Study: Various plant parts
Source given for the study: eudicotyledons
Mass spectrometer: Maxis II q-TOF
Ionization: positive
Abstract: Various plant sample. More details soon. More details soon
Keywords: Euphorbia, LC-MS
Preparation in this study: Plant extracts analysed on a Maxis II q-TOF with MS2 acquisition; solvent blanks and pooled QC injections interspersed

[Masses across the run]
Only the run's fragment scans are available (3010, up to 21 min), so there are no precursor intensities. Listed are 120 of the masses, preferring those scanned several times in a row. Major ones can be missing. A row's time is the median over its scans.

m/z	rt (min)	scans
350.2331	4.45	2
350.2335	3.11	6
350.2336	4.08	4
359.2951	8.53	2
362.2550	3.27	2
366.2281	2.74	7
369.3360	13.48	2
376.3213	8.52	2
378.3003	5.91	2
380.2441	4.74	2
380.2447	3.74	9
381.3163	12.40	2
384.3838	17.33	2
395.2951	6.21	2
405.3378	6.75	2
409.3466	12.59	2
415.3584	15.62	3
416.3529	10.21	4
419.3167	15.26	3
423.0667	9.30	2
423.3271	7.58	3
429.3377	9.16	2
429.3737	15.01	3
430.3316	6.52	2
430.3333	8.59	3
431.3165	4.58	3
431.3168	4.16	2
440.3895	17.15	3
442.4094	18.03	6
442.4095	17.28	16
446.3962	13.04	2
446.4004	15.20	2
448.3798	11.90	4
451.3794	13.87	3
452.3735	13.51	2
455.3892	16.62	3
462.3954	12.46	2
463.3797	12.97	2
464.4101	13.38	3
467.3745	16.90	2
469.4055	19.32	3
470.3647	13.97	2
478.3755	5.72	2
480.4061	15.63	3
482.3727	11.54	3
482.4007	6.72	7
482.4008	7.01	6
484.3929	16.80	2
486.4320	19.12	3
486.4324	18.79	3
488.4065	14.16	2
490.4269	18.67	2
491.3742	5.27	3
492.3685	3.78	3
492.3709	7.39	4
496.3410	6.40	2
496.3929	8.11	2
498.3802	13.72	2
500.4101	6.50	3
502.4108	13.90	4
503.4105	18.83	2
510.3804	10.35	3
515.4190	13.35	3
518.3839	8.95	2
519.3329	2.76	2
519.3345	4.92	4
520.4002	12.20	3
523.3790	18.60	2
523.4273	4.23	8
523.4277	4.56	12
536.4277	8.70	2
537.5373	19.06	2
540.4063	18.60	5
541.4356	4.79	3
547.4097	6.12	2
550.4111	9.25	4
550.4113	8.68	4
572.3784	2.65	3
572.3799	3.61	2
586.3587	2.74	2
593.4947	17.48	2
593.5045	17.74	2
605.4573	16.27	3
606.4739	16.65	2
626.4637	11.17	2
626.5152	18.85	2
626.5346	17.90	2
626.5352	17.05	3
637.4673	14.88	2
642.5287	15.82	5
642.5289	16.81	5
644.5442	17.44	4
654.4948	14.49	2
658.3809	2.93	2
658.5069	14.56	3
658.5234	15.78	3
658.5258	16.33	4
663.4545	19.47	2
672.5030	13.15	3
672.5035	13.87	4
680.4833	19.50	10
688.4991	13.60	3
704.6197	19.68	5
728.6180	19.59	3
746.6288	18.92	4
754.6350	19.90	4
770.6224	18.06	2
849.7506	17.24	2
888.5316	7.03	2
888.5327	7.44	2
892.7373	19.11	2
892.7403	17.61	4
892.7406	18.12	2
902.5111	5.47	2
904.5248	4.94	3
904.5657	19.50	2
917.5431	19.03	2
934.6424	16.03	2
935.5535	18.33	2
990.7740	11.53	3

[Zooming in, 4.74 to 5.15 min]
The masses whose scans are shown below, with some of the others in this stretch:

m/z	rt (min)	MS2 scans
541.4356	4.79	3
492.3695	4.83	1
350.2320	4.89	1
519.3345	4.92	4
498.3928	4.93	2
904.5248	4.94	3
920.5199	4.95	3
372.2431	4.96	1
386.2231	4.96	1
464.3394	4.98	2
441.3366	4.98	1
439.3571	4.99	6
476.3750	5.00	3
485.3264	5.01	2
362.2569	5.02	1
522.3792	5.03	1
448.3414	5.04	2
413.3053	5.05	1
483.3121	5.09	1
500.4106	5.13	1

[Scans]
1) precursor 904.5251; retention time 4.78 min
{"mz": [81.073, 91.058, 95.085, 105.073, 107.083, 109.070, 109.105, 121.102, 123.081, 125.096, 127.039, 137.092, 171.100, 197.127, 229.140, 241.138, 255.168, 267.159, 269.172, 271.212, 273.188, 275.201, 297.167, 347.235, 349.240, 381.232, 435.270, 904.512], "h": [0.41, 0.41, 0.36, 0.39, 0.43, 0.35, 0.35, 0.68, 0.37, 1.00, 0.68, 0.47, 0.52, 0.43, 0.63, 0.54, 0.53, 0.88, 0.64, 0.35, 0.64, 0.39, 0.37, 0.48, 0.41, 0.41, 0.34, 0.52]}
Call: Tentative composition C45H78NO17+. This scan alone may not settle the call.

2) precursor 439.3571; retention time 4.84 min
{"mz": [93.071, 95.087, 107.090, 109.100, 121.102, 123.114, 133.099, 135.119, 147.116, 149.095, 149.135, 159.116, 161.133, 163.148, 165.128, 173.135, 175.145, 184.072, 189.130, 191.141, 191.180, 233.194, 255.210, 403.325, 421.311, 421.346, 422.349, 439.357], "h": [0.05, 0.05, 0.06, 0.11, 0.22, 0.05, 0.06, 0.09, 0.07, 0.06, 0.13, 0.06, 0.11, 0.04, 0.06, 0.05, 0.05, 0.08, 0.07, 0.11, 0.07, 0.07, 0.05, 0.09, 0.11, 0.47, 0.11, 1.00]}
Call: The ion is C30H47O2+.

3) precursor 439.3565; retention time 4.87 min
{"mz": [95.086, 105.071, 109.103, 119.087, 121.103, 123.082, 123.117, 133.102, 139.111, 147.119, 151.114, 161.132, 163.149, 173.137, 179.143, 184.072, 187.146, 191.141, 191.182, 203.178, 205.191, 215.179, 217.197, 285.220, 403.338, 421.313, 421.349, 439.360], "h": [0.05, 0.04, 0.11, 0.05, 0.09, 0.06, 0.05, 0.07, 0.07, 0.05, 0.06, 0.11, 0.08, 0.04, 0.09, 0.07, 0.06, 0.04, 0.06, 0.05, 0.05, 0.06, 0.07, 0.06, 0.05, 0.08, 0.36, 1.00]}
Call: The ion is C30H47O2+.

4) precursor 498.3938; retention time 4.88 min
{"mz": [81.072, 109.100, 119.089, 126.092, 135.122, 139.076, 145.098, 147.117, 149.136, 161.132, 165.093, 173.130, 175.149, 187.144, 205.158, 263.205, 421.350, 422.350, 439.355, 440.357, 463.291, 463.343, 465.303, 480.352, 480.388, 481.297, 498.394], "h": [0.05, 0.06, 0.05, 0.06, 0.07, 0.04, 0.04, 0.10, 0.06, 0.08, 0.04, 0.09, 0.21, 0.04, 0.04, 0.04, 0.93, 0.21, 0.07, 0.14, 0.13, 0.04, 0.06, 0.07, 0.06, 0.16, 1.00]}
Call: Tentative composition C32H52NO3+.

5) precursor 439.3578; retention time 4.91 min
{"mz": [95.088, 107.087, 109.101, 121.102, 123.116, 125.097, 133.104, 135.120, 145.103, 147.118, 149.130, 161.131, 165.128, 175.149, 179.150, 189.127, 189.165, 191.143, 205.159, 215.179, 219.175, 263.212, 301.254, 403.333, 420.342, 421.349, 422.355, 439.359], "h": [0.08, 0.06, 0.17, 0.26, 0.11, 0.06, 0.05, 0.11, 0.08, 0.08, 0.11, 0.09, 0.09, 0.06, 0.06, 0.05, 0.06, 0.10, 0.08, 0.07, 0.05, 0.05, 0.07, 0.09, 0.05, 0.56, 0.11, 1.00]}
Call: The ion is C30H47O2+.

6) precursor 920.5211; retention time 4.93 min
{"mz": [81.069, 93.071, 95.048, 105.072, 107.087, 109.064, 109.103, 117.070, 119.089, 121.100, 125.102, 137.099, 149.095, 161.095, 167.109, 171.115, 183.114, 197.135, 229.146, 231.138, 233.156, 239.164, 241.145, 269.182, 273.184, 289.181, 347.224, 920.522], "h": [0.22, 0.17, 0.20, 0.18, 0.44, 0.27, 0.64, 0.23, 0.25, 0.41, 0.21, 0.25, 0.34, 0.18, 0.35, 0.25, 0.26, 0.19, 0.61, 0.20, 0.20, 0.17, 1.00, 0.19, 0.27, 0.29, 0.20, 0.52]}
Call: By mass alone: 117.070 C9H9+. Formula: undetermined. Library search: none.

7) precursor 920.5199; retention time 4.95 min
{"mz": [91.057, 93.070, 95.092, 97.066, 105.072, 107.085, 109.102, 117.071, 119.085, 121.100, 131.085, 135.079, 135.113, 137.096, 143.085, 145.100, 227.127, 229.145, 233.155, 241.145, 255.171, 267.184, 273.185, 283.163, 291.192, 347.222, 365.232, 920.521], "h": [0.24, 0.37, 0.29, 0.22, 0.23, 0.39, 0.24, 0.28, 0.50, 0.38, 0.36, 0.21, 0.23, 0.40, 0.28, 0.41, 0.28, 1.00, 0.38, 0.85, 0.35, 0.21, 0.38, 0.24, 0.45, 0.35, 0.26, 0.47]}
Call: By mass alone: 145.100 C11H13+, 143.085 C11H11+, 131.085 C10H11+, 119.085 C9H11+, 109.102 C8H13+, 107.085 C8H11+, 93.070 C7H9+. Formula: undetermined. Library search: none.

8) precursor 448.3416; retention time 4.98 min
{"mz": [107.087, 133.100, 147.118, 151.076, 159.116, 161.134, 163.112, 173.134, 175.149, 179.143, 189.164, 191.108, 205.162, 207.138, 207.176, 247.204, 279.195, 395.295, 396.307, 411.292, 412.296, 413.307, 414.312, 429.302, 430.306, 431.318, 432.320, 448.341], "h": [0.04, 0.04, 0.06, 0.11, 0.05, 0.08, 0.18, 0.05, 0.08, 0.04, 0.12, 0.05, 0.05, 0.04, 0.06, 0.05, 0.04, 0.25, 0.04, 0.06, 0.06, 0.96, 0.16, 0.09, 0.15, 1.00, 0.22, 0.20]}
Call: Likely formula C27H42O4 ([M+NH4]+, ion C27H46NO4+).
Peak formulas, by exact mass: m/z 448.341 C27H46NO4+ (precursor); m/z 430.306 C27H42O4+•; m/z 413.307 C27H41O3+; m/z 395.295 C27H39O2+; m/z 279.195 C17H27O3+; m/z 247.204 C17H27O+; m/z 207.138 C13H19O2+; m/z 189.164 C14H21+; m/z 179.143 C12H19O+; m/z 163.112 C11H15O+; m/z 159.116 C12H15+; m/z 151.076 C9H11O2+

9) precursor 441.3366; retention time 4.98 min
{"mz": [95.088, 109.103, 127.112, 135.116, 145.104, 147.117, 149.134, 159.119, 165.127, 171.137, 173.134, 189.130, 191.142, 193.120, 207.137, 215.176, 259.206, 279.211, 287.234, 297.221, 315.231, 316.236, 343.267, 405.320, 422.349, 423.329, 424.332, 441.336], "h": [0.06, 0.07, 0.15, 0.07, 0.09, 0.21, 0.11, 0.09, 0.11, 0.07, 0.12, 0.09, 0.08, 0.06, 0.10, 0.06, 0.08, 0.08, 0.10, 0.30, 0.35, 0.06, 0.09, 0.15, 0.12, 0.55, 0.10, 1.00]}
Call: The ion is C29H45O3+.

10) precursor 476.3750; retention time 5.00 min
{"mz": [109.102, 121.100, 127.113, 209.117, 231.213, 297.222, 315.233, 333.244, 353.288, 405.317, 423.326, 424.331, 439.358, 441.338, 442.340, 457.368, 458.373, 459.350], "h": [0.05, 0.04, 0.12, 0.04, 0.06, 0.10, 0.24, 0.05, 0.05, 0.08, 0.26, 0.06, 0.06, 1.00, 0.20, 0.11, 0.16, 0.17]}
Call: Likely formula C29H46O4 ([M+NH4]+, ion C29H50NO4+).
Peak formulas, by exact mass: m/z 441.338 C29H45O3+; m/z 423.326 C29H43O2+; m/z 405.317 C29H41O+; m/z 333.244 C21H33O3+; m/z 315.233 C21H31O2+; m/z 209.117 C12H17O3+; m/z 127.113 C8H15O+; m/z 109.102 C8H13+

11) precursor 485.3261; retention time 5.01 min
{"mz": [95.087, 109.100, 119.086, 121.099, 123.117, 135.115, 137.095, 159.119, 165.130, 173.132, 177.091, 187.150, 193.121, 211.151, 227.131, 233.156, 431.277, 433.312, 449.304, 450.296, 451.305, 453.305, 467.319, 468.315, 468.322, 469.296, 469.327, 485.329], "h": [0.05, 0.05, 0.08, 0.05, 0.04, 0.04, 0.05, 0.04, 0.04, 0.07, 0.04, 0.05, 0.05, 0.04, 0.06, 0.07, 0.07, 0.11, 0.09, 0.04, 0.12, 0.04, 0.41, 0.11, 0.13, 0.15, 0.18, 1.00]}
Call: Tentative composition C30H45O5+.

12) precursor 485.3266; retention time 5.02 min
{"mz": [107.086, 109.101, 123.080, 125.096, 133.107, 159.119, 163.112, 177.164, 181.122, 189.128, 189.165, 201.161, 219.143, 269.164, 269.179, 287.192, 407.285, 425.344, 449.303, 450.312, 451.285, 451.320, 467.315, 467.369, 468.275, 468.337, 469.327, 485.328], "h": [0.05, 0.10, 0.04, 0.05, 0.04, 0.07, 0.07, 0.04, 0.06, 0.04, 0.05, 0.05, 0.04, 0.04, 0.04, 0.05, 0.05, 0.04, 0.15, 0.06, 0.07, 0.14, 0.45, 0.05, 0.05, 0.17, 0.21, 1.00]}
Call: The ion is C30H45O5+.
Peak formulas, by exact mass: m/z 485.328 C30H45O5+ (precursor); m/z 467.315 C30H43O4+; m/z 451.285 C29H39O4+; m/z 450.312 C30H42O3+•; m/z 449.303 C30H41O3+; m/z 189.128 C13H17O+; m/z 181.122 C11H17O2+; m/z 177.164 C13H21+; m/z 163.112 C11H15O+; m/z 125.096 C8H13O+; m/z 123.080 C8H11O+; m/z 109.101 C8H13+; m/z 107.086 C8H11+

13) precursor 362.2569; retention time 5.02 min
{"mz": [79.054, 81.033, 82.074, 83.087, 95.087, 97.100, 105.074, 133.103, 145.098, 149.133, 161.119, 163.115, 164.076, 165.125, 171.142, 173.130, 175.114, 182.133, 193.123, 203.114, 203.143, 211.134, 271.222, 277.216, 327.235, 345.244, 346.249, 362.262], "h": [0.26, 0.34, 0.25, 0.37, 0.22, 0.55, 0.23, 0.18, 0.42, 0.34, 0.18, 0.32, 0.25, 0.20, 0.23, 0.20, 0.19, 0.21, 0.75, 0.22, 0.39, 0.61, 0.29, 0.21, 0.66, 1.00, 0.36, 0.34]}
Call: By mass alone: 97.100 C7H13+, 79.054 C6H7+. Formula: undetermined. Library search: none.

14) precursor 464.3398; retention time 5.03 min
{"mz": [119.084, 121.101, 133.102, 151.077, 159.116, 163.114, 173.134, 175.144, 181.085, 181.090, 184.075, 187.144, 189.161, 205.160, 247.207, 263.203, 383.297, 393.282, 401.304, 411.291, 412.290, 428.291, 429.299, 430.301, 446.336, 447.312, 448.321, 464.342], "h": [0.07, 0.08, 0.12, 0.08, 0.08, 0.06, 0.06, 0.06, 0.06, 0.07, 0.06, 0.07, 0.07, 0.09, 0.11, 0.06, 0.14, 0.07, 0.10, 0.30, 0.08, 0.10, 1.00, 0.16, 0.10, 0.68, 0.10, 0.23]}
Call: Likely formula C27H42O5 ([M+NH4]+, ion C27H46NO5+).
Peak formulas, by exact mass: m/z 464.342 C27H46NO5+ (precursor); m/z 447.312 C27H43O5+; m/z 429.299 C27H41O4+; m/z 411.291 C27H39O3+; m/z 401.304 C26H41O3+; m/z 184.075 C12H10NO+; m/z 181.085 C10H13O3+; m/z 159.116 C12H15+

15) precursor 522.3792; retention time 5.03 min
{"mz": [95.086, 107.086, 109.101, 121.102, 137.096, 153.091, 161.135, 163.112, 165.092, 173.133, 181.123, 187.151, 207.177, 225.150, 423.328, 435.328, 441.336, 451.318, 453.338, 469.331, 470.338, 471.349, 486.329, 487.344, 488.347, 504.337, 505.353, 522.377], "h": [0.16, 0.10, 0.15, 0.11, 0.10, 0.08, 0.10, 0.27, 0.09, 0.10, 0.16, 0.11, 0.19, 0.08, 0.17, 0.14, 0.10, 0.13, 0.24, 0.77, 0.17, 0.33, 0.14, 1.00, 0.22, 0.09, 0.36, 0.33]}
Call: The ion is C30H52NO6+.
Peak formulas, by exact mass: m/z 522.377 C30H52NO6+ (precursor); m/z 505.353 C30H49O6+; m/z 487.344 C30H47O5+; m/z 470.338 C30H46O4+•; m/z 469.331 C30H45O4+; m/z 451.318 C30H43O3+; m/z 441.336 C29H45O3+; m/z 423.328 C29H43O2+; m/z 225.150 C13H21O3+; m/z 181.123 C11H17O2+; m/z 173.133 C13H17+; m/z 163.112 C11H15O+; m/z 153.091 C9H13O2+; m/z 137.096 C9H13O+; m/z 109.101 C8H13+; m/z 107.086 C8H11+; m/z 95.086 C7H11+

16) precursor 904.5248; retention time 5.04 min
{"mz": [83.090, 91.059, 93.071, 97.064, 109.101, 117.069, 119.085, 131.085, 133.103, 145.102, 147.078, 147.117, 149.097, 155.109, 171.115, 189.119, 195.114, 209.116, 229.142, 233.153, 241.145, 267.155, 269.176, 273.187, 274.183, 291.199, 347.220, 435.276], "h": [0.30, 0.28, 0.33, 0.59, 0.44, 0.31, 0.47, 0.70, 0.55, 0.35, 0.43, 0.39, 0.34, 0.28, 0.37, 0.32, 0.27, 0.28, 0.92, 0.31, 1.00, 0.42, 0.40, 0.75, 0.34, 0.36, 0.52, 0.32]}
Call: Tentative composition C49H78NO12S+. This scan alone may not settle the call.
Peak formulas, by exact mass: m/z 347.220 C21H31O4+; m/z 291.199 C15H31O3S+; m/z 274.183 C14H28NO2S+; m/z 273.187 C15H29O2S+; m/z 269.176 C15H25O4+; m/z 241.145 C13H21O4+; m/z 233.153 C15H21O2+; m/z 209.116 C12H17O3+; m/z 145.102 C11H13+; m/z 131.085 C10H11+; m/z 119.085 C9H11+; m/z 117.069 C9H9+; m/z 109.101 C8H13+

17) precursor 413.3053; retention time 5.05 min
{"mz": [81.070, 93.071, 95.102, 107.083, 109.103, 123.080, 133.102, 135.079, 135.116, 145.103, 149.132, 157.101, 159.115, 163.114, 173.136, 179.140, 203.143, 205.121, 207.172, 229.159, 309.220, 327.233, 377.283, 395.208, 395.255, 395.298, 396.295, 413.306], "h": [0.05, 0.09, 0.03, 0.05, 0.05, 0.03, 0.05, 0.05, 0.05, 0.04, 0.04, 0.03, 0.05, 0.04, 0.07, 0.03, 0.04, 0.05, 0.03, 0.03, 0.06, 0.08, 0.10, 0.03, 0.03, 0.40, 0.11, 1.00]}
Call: Likely formula C27H40O3 ([M+H]+, ion C27H41O3+).

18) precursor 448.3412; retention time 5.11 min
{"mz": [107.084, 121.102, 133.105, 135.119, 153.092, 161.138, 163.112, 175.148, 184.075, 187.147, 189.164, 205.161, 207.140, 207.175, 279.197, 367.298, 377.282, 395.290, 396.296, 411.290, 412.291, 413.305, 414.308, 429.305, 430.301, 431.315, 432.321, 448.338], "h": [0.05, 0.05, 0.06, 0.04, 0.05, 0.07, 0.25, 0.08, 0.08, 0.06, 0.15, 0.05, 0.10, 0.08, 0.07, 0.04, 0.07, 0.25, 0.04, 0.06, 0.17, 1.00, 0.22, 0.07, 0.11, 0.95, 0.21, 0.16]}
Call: Likely formula C27H42O4 ([M+NH4]+, ion C27H46NO4+).
Peak formulas, by exact mass: m/z 448.338 C27H46NO4+ (precursor); m/z 431.315 C27H43O4+; m/z 413.305 C27H41O3+; m/z 377.282 C27H37O+; m/z 367.298 C26H39O+; m/z 279.197 C17H27O3+; m/z 207.175 C14H23O+; m/z 189.164 C14H21+; m/z 187.147 C14H19+; m/z 184.075 C12H10NO+; m/z 163.112 C11H15O+; m/z 153.092 C9H13O2+

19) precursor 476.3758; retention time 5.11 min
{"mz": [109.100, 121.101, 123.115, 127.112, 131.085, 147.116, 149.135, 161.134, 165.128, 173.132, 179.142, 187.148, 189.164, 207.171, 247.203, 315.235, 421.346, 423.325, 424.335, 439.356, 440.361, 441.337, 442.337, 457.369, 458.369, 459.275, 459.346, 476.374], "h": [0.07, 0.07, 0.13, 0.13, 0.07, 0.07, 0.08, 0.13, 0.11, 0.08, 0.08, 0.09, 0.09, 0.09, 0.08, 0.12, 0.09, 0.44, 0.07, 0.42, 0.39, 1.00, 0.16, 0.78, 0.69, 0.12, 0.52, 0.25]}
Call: Likely formula C29H46O4 ([M+NH4]+, ion C29H50NO4+).

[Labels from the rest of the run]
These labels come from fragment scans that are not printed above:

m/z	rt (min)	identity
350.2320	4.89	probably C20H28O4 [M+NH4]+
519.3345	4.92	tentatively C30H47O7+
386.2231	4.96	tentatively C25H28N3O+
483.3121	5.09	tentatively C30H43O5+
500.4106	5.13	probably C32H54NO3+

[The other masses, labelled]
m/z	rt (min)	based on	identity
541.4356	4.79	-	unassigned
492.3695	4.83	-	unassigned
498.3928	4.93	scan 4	tentatively C32H52NO3+
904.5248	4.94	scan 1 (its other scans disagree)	tentatively C45H78NO17+
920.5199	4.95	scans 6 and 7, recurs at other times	unassigned (perhaps background, or a peak's tail)
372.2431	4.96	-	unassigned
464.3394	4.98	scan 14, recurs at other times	probably C27H42O5 [M+NH4]+ (perhaps background, or a peak's tail)
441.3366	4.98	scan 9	probably C29H45O3+
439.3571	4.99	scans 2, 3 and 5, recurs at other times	probably C30H47O2+ (perhaps background, or a peak's tail)
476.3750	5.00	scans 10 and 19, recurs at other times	probably C29H46O4 [M+NH4]+ (perhaps background, or a peak's tail)
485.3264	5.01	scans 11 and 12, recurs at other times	tentatively C30H45O5+ (perhaps background, or a peak's tail)
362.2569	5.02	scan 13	unassigned
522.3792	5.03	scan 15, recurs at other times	C30H52NO6+ (perhaps background, or a peak's tail)
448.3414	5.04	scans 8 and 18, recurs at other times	probably C27H42O4 [M+NH4]+ (perhaps background, or a peak's tail)
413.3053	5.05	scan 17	probably C27H40O3 [M+H]+